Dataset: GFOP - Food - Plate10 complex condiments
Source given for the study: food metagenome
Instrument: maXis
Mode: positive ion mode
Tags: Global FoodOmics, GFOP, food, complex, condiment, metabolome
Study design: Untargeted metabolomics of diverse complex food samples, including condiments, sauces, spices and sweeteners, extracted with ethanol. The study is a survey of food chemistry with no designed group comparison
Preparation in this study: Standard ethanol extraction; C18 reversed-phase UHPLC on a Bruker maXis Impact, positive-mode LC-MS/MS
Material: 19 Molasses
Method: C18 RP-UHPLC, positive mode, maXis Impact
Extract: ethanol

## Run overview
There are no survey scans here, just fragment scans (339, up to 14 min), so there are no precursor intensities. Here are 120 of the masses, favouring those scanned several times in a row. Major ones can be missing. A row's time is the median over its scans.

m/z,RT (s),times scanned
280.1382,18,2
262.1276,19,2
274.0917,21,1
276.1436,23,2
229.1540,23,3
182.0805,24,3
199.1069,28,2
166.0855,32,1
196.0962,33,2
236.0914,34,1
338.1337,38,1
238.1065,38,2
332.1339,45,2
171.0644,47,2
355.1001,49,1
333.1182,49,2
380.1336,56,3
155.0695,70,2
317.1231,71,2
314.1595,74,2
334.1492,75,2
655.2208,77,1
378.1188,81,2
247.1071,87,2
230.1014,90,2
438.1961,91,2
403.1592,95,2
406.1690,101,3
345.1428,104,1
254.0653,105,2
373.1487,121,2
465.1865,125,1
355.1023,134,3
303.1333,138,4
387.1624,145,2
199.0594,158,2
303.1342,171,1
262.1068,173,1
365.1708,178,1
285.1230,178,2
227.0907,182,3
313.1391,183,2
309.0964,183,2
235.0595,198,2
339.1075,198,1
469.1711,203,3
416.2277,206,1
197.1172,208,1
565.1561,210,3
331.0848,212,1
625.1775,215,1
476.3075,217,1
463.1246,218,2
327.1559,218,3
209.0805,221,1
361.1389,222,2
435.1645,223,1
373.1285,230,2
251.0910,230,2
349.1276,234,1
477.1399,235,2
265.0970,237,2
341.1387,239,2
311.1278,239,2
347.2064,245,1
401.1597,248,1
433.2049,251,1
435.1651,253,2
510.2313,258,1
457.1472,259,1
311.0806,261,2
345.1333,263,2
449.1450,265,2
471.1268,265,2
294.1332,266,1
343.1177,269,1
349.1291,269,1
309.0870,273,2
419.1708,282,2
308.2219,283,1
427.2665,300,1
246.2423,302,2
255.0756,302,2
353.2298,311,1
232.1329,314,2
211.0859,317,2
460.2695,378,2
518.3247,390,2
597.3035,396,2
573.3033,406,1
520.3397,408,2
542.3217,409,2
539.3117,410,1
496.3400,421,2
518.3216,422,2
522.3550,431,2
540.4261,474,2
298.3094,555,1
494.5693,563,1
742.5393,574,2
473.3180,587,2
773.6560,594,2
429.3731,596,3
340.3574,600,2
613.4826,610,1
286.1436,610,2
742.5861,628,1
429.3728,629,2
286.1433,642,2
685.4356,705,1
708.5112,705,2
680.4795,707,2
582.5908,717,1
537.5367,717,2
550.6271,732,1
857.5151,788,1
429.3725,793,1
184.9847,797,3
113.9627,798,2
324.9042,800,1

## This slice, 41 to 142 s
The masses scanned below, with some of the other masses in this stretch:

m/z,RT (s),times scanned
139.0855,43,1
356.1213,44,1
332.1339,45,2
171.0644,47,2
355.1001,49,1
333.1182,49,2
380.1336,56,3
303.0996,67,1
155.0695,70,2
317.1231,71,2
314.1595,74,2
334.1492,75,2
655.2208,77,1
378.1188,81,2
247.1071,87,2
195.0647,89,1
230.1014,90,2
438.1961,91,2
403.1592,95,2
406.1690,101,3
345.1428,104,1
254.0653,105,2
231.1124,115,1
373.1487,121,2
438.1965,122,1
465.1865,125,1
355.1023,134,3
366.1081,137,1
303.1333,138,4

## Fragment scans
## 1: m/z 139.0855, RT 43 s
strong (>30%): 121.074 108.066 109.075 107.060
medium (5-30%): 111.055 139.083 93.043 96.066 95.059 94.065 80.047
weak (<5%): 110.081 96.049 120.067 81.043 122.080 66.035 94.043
Likely formula C7H10N2O ([M+H]+, ion C7H11N2O+). Confidence 0.94.
Ranked candidates for C7H10N2O [M+H]+: 15% 2-(3-methylpyrazin-2-yl)ethanol, Cc1nccnc1CCO; 85% not listed
Assigned peaks: 93.043 C5H5N2+; 94.065 C6H8N+; 95.059 C5H7N2+; 107.060 C6H7N2+; 108.066 C6H8N2+•; 109.075 C6H9N2+; 111.055 C5H7N2O+; 121.074 C7H9N2+

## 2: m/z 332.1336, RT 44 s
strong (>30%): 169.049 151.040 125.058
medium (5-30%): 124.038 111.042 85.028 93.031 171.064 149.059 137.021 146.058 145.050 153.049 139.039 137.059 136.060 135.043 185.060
Tentative composition C14H22NO8+. Confidence 0.80.
Assigned peaks: 85.028 C4H5O2+; 111.042 C6H7O2+; 124.038 C6H6NO2+; 125.058 C7H9O2+; 135.043 C8H7O2+; 136.060 C4H10NO4+; 137.059 C8H9O2+; 139.039 C7H7O3+; 149.059 C9H9O2+; 169.049 C8H9O4+; 171.064 C8H11O4+; 185.060 C12H9O2+

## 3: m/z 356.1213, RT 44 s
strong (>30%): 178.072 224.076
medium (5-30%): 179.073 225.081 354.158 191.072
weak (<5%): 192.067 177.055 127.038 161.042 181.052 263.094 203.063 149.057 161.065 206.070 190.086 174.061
Likely formula C13H17N5O7 ([M+H]+, ion C13H18N5O7+). Confidence 0.94.
Ranked candidates for C13H17N5O7 [M+H]+: 41% CC(Nc1nc(O)c2ncn(C3OC(CO)C(O)C3O)c2n1)C(=O)O; 4% CC(C(=O)O)C12N=CN(C3OC(CO)C(O)C3O)C1=NC(=N)NC2=O; 55% not listed
Assigned peaks: 127.038 C6H7O3+; 178.072 C7H8N5O+; 224.076 C8H10N5O3+

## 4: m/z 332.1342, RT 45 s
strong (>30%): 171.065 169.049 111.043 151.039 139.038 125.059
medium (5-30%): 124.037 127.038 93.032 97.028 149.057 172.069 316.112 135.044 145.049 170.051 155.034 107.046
Tentative composition C14H22NO8+. A better scan would help confirm this. Confidence 0.78.
Assigned peaks: 93.032 C6H5O+; 97.028 C5H5O2+; 111.043 C6H7O2+; 125.059 C7H9O2+; 127.038 C6H7O3+; 135.044 C8H7O2+; 139.038 C7H7O3+; 145.049 C6H9O4+; 155.034 C7H7O4+; 169.049 C8H9O4+; 171.065 C8H11O4+

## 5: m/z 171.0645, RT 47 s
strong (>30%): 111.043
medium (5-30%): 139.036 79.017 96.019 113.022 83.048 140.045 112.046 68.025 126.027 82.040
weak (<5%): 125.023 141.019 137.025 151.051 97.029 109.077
The ion is C8H11O4+. May be an in-source fragment. Confidence 0.99.
Assigned peaks: 79.017 C5H3O+; 83.048 C5H7O+; 96.019 C5H4O2+•; 111.043 C6H7O2+; 113.022 C5H5O3+; 125.023 C6H5O3+

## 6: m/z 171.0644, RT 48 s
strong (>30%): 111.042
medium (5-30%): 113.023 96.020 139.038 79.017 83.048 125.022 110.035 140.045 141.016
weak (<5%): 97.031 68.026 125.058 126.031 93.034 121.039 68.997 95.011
The ion is C8H11O4+. May be an in-source fragment. Confidence 0.99.
Assigned peaks: 79.017 C5H3O+; 83.048 C5H7O+; 96.020 C5H4O2+•; 111.042 C6H7O2+; 113.023 C5H5O3+; 125.022 C6H5O3+; 125.058 C7H9O2+; 139.038 C7H7O3+; 141.016 C6H5O4+

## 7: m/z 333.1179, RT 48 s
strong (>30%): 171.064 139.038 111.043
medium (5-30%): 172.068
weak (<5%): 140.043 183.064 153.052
Likely formula C14H20O9 ([M+H]+, ion C14H21O9+). Confidence 0.96.
Ranked candidates for C14H20O9 [M+H]+: 23% Koaburaside, COc1cc(OC2OC(CO)C(O)C(O)C2O)cc(OC)c1O; 7% Leonuriside A, COc1cc(O)cc(OC)c1OC1OC(CO)C(O)C(O)C1O; 3% COc1ccc(O)c(OC2OC(CO)C(O)C(O)C2O)c1OC; 3% COc1cc(OC2OC(CO)C(O)C(O)C2O)cc(O)c1OC; 64% not listed
Assigned peaks: 111.043 C6H7O2+; 139.038 C7H7O3+; 171.064 C8H11O4+

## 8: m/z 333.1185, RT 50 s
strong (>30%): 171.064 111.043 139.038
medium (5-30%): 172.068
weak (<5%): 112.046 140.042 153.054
Likely formula C14H20O9 ([M+H]+, ion C14H21O9+). Confidence 0.96.
Ranked candidates for C14H20O9 [M+H]+: 23% Koaburaside, COc1cc(OC2OC(CO)C(O)C(O)C2O)cc(OC)c1O; 7% Leonuriside A, COc1cc(O)cc(OC)c1OC1OC(CO)C(O)C(O)C1O; 3% COc1ccc(O)c(OC2OC(CO)C(O)C(O)C2O)c1OC; 3% COc1cc(OC2OC(CO)C(O)C(O)C2O)cc(O)c1OC; 64% not listed
Assigned peaks: 111.043 C6H7O2+; 139.038 C7H7O3+; 171.064 C8H11O4+

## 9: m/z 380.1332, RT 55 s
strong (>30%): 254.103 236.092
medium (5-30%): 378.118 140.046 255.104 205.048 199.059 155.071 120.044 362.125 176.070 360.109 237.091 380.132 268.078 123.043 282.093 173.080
Tentative composition C18H22NO8+.

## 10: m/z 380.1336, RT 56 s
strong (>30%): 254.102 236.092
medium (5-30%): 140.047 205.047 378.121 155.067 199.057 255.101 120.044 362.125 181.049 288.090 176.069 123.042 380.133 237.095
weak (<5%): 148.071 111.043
Tentative composition C18H22NO8+. Confidence 0.74.
Assigned peaks: 111.043 C6H7O2+; 120.044 C7H6NO+; 140.047 C7H8O3+•; 176.069 C10H10NO2+; 181.049 C9H9O4+; 205.047 C11H9O4+; 236.092 C12H14NO4+; 254.102 C12H16NO5+; 255.101 C16H15O3+; 380.133 C18H22NO8+ precursor

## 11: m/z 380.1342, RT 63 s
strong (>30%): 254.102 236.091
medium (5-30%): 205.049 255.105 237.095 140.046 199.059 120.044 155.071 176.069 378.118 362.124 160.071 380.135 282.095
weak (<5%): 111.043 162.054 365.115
Tentative composition C18H22NO8+. Confidence 0.74.
Assigned peaks: 111.043 C6H7O2+; 120.044 C7H6NO+; 140.046 C7H8O3+•; 176.069 C10H10NO2+; 199.059 C9H11O5+; 205.049 C11H9O4+; 236.091 C12H14NO4+; 254.102 C12H16NO5+; 282.095 C13H16NO6+; 362.124 C18H20NO7+; 380.135 C18H22NO8+ precursor

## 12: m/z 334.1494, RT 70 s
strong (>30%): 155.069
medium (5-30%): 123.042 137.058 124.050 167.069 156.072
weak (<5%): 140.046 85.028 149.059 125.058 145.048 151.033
Likely formula C14H20O8 ([M+NH4]+, ion C14H24NO8+). Confidence 0.97. Class: Organooxygen compounds.
Assigned peaks: 85.028 C4H5O2+; 123.042 C7H7O2+; 137.058 C8H9O2+; 155.069 C8H11O3+; 167.069 C9H11O3+

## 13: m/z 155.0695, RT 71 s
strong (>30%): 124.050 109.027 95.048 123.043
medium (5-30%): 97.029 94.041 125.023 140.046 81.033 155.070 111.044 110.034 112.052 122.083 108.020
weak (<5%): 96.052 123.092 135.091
The ion is C8H11O3+. Confidence 1.00. Class: Phenols.
Assigned peaks: 81.033 C5H5O+; 94.041 C6H6O+•; 95.048 C6H7O+; 97.029 C5H5O2+; 109.027 C6H5O2+; 111.044 C6H7O2+; 123.043 C7H7O2+; 124.050 C7H8O2+•; 125.023 C6H5O3+; 140.046 C7H8O3+•; 155.070 C8H11O3+ precursor

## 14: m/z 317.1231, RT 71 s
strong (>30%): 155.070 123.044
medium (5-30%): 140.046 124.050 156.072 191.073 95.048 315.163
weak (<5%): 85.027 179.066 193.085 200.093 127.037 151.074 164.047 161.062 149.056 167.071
Comes out with scan 12, and together they fit one molecule, C14H20O8, as [M+NH4]+ there and [M+H]+ here. The ion is then C14H21O8+.
Assigned peaks: 85.027 C4H5O2+; 95.048 C6H7O+; 123.044 C7H7O2+; 127.037 C6H7O3+; 140.046 C7H8O3+•; 155.070 C8H11O3+

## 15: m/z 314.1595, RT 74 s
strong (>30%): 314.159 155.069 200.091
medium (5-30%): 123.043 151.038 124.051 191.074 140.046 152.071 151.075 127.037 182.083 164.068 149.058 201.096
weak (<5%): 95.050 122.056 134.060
Formula candidates: C15H24NO6+, score 0.63. If C15H24NO6+: peaks explained: 200.091 C9H14NO4+, 164.068 C9H10NO2+, 155.069 C8H11O3+, 152.071 C8H10NO2+, 151.075 C9H11O2+, 151.038 C8H7O3+, 149.058 C9H9O2+, 134.060 C8H8NO+, 127.037 C6H7O3+, 123.043 C7H7O2+. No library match.

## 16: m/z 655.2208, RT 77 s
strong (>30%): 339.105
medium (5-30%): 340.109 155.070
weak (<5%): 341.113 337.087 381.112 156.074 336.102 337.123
Appears at about the same time as scan 12, and together they fit one molecule, C14H20O8, as [M+NH4]+ there and [2M+Na]+ here. So this ion is probably C28H40NaO16+.
Assigned peaks: 155.070 C8H11O3+

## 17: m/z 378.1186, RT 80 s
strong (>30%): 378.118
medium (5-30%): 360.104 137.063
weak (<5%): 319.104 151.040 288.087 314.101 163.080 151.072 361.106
[M+H]+ of C18H19NO8; best candidate, uncertain: COc1ccc(CCC(=NO)c2c(O)cc(OCC(=O)O)cc2O)cc1O. Confidence 0.60.
Ranked candidates for C18H19NO8 [M+H]+: 60% COc1ccc(CCC(=NO)c2c(O)cc(OCC(=O)O)cc2O)cc1O; 40% not listed
Assigned peaks: 288.087 C15H14NO5+; 314.101 C17H16NO5+; 319.104 C16H17NO6+•; 360.104 C18H18NO7+; 378.118 C18H20NO8+ precursor

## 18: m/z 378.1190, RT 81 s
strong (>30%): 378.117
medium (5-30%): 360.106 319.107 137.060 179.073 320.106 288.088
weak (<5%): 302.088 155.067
[M+H]+ of C18H19NO8; best candidate, uncertain: COc1ccc(CCC(=NO)c2c(O)cc(OCC(=O)O)cc2O)cc1O. A better scan would help confirm this. Confidence 0.54.
Ranked candidates for C18H19NO8 [M+H]+: 54% COc1ccc(CCC(=NO)c2c(O)cc(OCC(=O)O)cc2O)cc1O; 46% not listed
Assigned peaks: 137.060 C8H9O2+; 179.073 C13H9N+•; 360.106 C18H18NO7+; 378.117 C18H20NO8+ precursor

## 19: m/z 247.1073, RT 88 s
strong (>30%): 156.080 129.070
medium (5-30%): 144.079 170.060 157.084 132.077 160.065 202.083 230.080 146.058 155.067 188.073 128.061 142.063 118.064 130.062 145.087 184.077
Likely formula C13H14N2O3 ([M+H]+, ion C13H15N2O3+). Confidence 0.97.
Ranked candidates for C13H14N2O3 [M+H]+: 38% O=C(O)C1Cc2c([nH]c3ccccc23)C(CO)N1; 4% 3-(2-acetyl-1H-indol-3-yl)-2-aminopropanoic acid, CC(=O)c1[nH]c2ccccc2c1CC(N)C(=O)O; 3% 3-(3-acetylindol-3-yl)-2-aminopropanoic acid, CC(=O)C1(CC(N)C(=O)O)C=Nc2ccccc21; 55% not listed
Assigned peaks: 118.064 C8H8N+; 129.070 C10H9+; 142.063 C10H8N+; 144.079 C10H10N+; 146.058 C9H8NO+; 156.080 C11H10N+; 170.060 C11H8NO+; 230.080 C13H12NO3+

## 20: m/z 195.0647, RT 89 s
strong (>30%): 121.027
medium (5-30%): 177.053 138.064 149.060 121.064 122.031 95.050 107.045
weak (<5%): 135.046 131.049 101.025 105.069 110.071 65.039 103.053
Likely formula C10H10O4 ([M+H]+, ion C10H11O4+). Confidence 0.93.
Assigned peaks: 121.027 C7H5O2+; 121.064 C8H9O+; 131.049 C9H7O+; 149.060 C9H9O2+; 177.053 C10H9O3+

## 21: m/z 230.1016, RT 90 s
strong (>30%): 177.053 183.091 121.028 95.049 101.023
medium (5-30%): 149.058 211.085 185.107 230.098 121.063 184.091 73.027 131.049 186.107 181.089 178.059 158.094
Fragments with one fitting formula: 101.023 C4H5O3+, 73.027 C3H5O2+. Formula: undetermined. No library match.

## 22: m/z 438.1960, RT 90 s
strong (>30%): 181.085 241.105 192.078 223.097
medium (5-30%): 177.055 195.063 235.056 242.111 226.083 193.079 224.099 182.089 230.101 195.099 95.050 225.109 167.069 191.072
The ion is C18H32NO11+. Confidence 1.00.
Assigned peaks: 95.050 C6H7O+; 167.069 C9H11O3+; 177.055 C13H7N+•; 181.085 C10H13O3+; 192.078 C11H12O3+•; 195.063 C10H11O4+; 195.099 C11H15O3+; 223.097 C12H15O4+; 226.083 C11H14O5+•; 230.101 C10H16NO5+; 241.105 C12H17O5+

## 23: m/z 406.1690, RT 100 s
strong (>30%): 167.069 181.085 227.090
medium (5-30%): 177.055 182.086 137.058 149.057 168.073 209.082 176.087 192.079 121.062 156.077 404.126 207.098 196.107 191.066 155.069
Formula: undetermined. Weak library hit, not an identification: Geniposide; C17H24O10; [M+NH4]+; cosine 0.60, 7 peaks.

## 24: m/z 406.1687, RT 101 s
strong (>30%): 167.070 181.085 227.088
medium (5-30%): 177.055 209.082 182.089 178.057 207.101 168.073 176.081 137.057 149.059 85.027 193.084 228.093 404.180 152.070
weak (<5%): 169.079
Formula: undetermined. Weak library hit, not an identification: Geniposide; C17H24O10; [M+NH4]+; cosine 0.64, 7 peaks.

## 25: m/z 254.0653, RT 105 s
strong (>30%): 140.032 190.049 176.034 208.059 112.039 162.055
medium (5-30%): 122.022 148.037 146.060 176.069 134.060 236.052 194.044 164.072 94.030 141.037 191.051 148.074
Likely formula C11H11NO6 ([M+H]+, ion C11H12NO6+). Confidence 0.96.
Assigned peaks: 112.039 C5H6NO2+; 122.022 C6H4NO2+; 134.060 C8H8NO+; 140.032 C6H6NO3+; 146.060 C9H8NO+; 148.074 C9H10NO+; 162.055 C9H8NO2+; 176.034 C9H6NO3+; 176.069 C10H10NO2+; 190.049 C10H8NO3+; 194.044 C9H8NO4+; 208.059 C10H10NO4+; 236.052 C11H10NO5+

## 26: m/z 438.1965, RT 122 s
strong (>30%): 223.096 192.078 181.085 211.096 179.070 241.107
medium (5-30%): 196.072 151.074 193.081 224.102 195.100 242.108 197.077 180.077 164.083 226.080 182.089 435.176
The ion is C18H32NO11+. Confidence 1.00.
Assigned peaks: 151.074 C9H11O2+; 179.070 C10H11O3+; 180.077 C10H12O3+•; 181.085 C10H13O3+; 192.078 C14H10N+; 195.100 C11H15O3+; 196.072 C10H12O4+•; 211.096 C11H15O4+; 223.096 C12H15O4+; 241.107 C12H17O5+

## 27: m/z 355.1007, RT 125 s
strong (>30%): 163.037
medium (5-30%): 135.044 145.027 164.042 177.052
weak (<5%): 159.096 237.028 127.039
[M+H]+ of C16H18O9; best candidate, uncertain: Chlorogenic Acid, O=C(C=Cc1ccc(O)c(O)c1)OC1CC(O)(C(=O)O)CC(O)C1O. Confidence 0.67.
Ranked candidates for C16H18O9 [M+H]+: 67% Chlorogenic Acid, O=C(C=Cc1ccc(O)c(O)c1)OC1CC(O)(C(=O)O)CC(O)C1O; 4% Cryptochlorogenic acid, O=C(C=Cc1ccc(O)c(O)c1)OC1C(O)CC(O)(C(=O)O)CC1O; 29% not listed
Assigned peaks: 135.044 C8H7O2+; 145.027 C9H5O2+; 163.037 C9H7O3+; 177.052 C10H9O3+

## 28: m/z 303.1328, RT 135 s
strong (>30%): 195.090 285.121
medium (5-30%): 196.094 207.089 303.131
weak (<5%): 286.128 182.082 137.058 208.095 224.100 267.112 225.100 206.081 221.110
[M+H]+ of C16H18N2O4; best candidate, uncertain: Aspergillspin B, OCC(O)C(O)CC(O)c1nccc2c1[nH]c1ccccc12. Confidence 0.63. Class: Harmala alkaloids.
Ranked candidates for C16H18N2O4 [M+H]+: 63% Aspergillspin B, OCC(O)C(O)CC(O)c1nccc2c1[nH]c1ccccc12; 37% not listed
Assigned peaks: 137.058 C8H9O2+; 182.082 C9H12NO3+; 195.090 C13H11N2+; 207.089 C14H11N2+; 285.121 C16H17N2O3+; 303.131 C16H19N2O4+ precursor

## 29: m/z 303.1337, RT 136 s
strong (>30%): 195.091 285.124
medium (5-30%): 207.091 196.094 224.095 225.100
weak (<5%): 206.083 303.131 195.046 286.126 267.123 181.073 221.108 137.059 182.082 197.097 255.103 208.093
[M+H]+ of C16H18N2O4; best candidate, uncertain: Aspergillspin B, OCC(O)C(O)CC(O)c1nccc2c1[nH]c1ccccc12. Confidence 0.63.
Ranked candidates for C16H18N2O4 [M+H]+: 63% Aspergillspin B, OCC(O)C(O)CC(O)c1nccc2c1[nH]c1ccccc12; 37% not listed
Assigned peaks: 195.091 C13H11N2+; 207.091 C14H11N2+; 225.100 C14H13N2O+; 303.131 C16H19N2O4+ precursor

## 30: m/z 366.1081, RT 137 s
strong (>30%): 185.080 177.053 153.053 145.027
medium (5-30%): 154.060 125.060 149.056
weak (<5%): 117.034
Formula candidates: C19H16N3O5+, score 0.61. Top candidate: [M+H]+ of C19H15N3O5. If C19H16N3O5+: fragments: 177.053 C10H9O3+, 154.060 C6H8N3O2+, 153.053 C8H9O3+, 145.027 C9H5O2+, 125.060 C7H9O2+. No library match.

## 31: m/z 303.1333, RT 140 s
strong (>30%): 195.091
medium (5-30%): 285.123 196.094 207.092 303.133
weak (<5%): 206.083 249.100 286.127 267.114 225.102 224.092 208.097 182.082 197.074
[M+H]+ of C16H18N2O4; best candidate, uncertain: Aspergillspin B, OCC(O)C(O)CC(O)c1nccc2c1[nH]c1ccccc12. Confidence 0.63.
Ranked candidates for C16H18N2O4 [M+H]+: 63% Aspergillspin B, OCC(O)C(O)CC(O)c1nccc2c1[nH]c1ccccc12; 37% not listed
Assigned peaks: 195.091 C13H11N2+; 207.092 C14H11N2+; 249.100 C16H13N2O+; 285.123 C16H17N2O3+; 303.133 C16H19N2O4+ precursor

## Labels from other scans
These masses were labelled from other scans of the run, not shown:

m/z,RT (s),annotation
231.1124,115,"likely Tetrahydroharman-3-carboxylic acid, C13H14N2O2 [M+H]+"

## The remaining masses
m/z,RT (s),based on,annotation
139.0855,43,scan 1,probably C7H10N2O [M+H]+
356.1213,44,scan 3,probably C13H17N5O7 [M+H]+
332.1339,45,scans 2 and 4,tentatively C14H22NO8+
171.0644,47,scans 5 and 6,C8H11O4+
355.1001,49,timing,probably [M+Na]+ of the molecule that gives 333.1182 (C14H20O9)
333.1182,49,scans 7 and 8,probably C14H20O9 [M+H]+
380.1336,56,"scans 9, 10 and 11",tentatively C18H22NO8+
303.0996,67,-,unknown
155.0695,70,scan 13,C8H11O3+
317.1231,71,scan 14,probably C14H20O8 [M+H]+
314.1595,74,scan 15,unknown
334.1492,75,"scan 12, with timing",probably [M+NH4]+ of the molecule that gives 317.1231 (C14H20O8)
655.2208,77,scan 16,probably C14H20O8 [2M+Na]+
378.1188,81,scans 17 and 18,"tentatively COc1ccc(CCC(=NO)c2c(O)cc(OCC(=O)O)cc2O)cc1O, C18H19NO8 [M+H]+"
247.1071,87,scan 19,probably C13H14N2O3 [M+H]+
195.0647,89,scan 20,probably C10H10O4 [M+H]+
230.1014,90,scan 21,unknown
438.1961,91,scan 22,C18H32NO11+
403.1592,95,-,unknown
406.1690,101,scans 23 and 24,unknown
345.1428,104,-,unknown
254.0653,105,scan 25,probably C11H11NO6 [M+H]+
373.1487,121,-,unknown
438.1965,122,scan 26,C18H32NO11+
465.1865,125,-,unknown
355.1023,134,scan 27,"tentatively Chlorogenic Acid, C16H18O9 [M+H]+"
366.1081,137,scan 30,unknown
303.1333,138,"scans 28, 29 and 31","tentatively Aspergillspin B, C16H18N2O4 [M+H]+"

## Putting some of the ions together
- At 49 s, 2 masses probably come from one molecule, C14H20O9: 333.1182 [M+H]+ and 355.1001 [M+Na]+.
- At 71 s, 2 masses probably come from one molecule, C14H20O8: 317.1231 [M+H]+ and 334.1492 [M+NH4]+.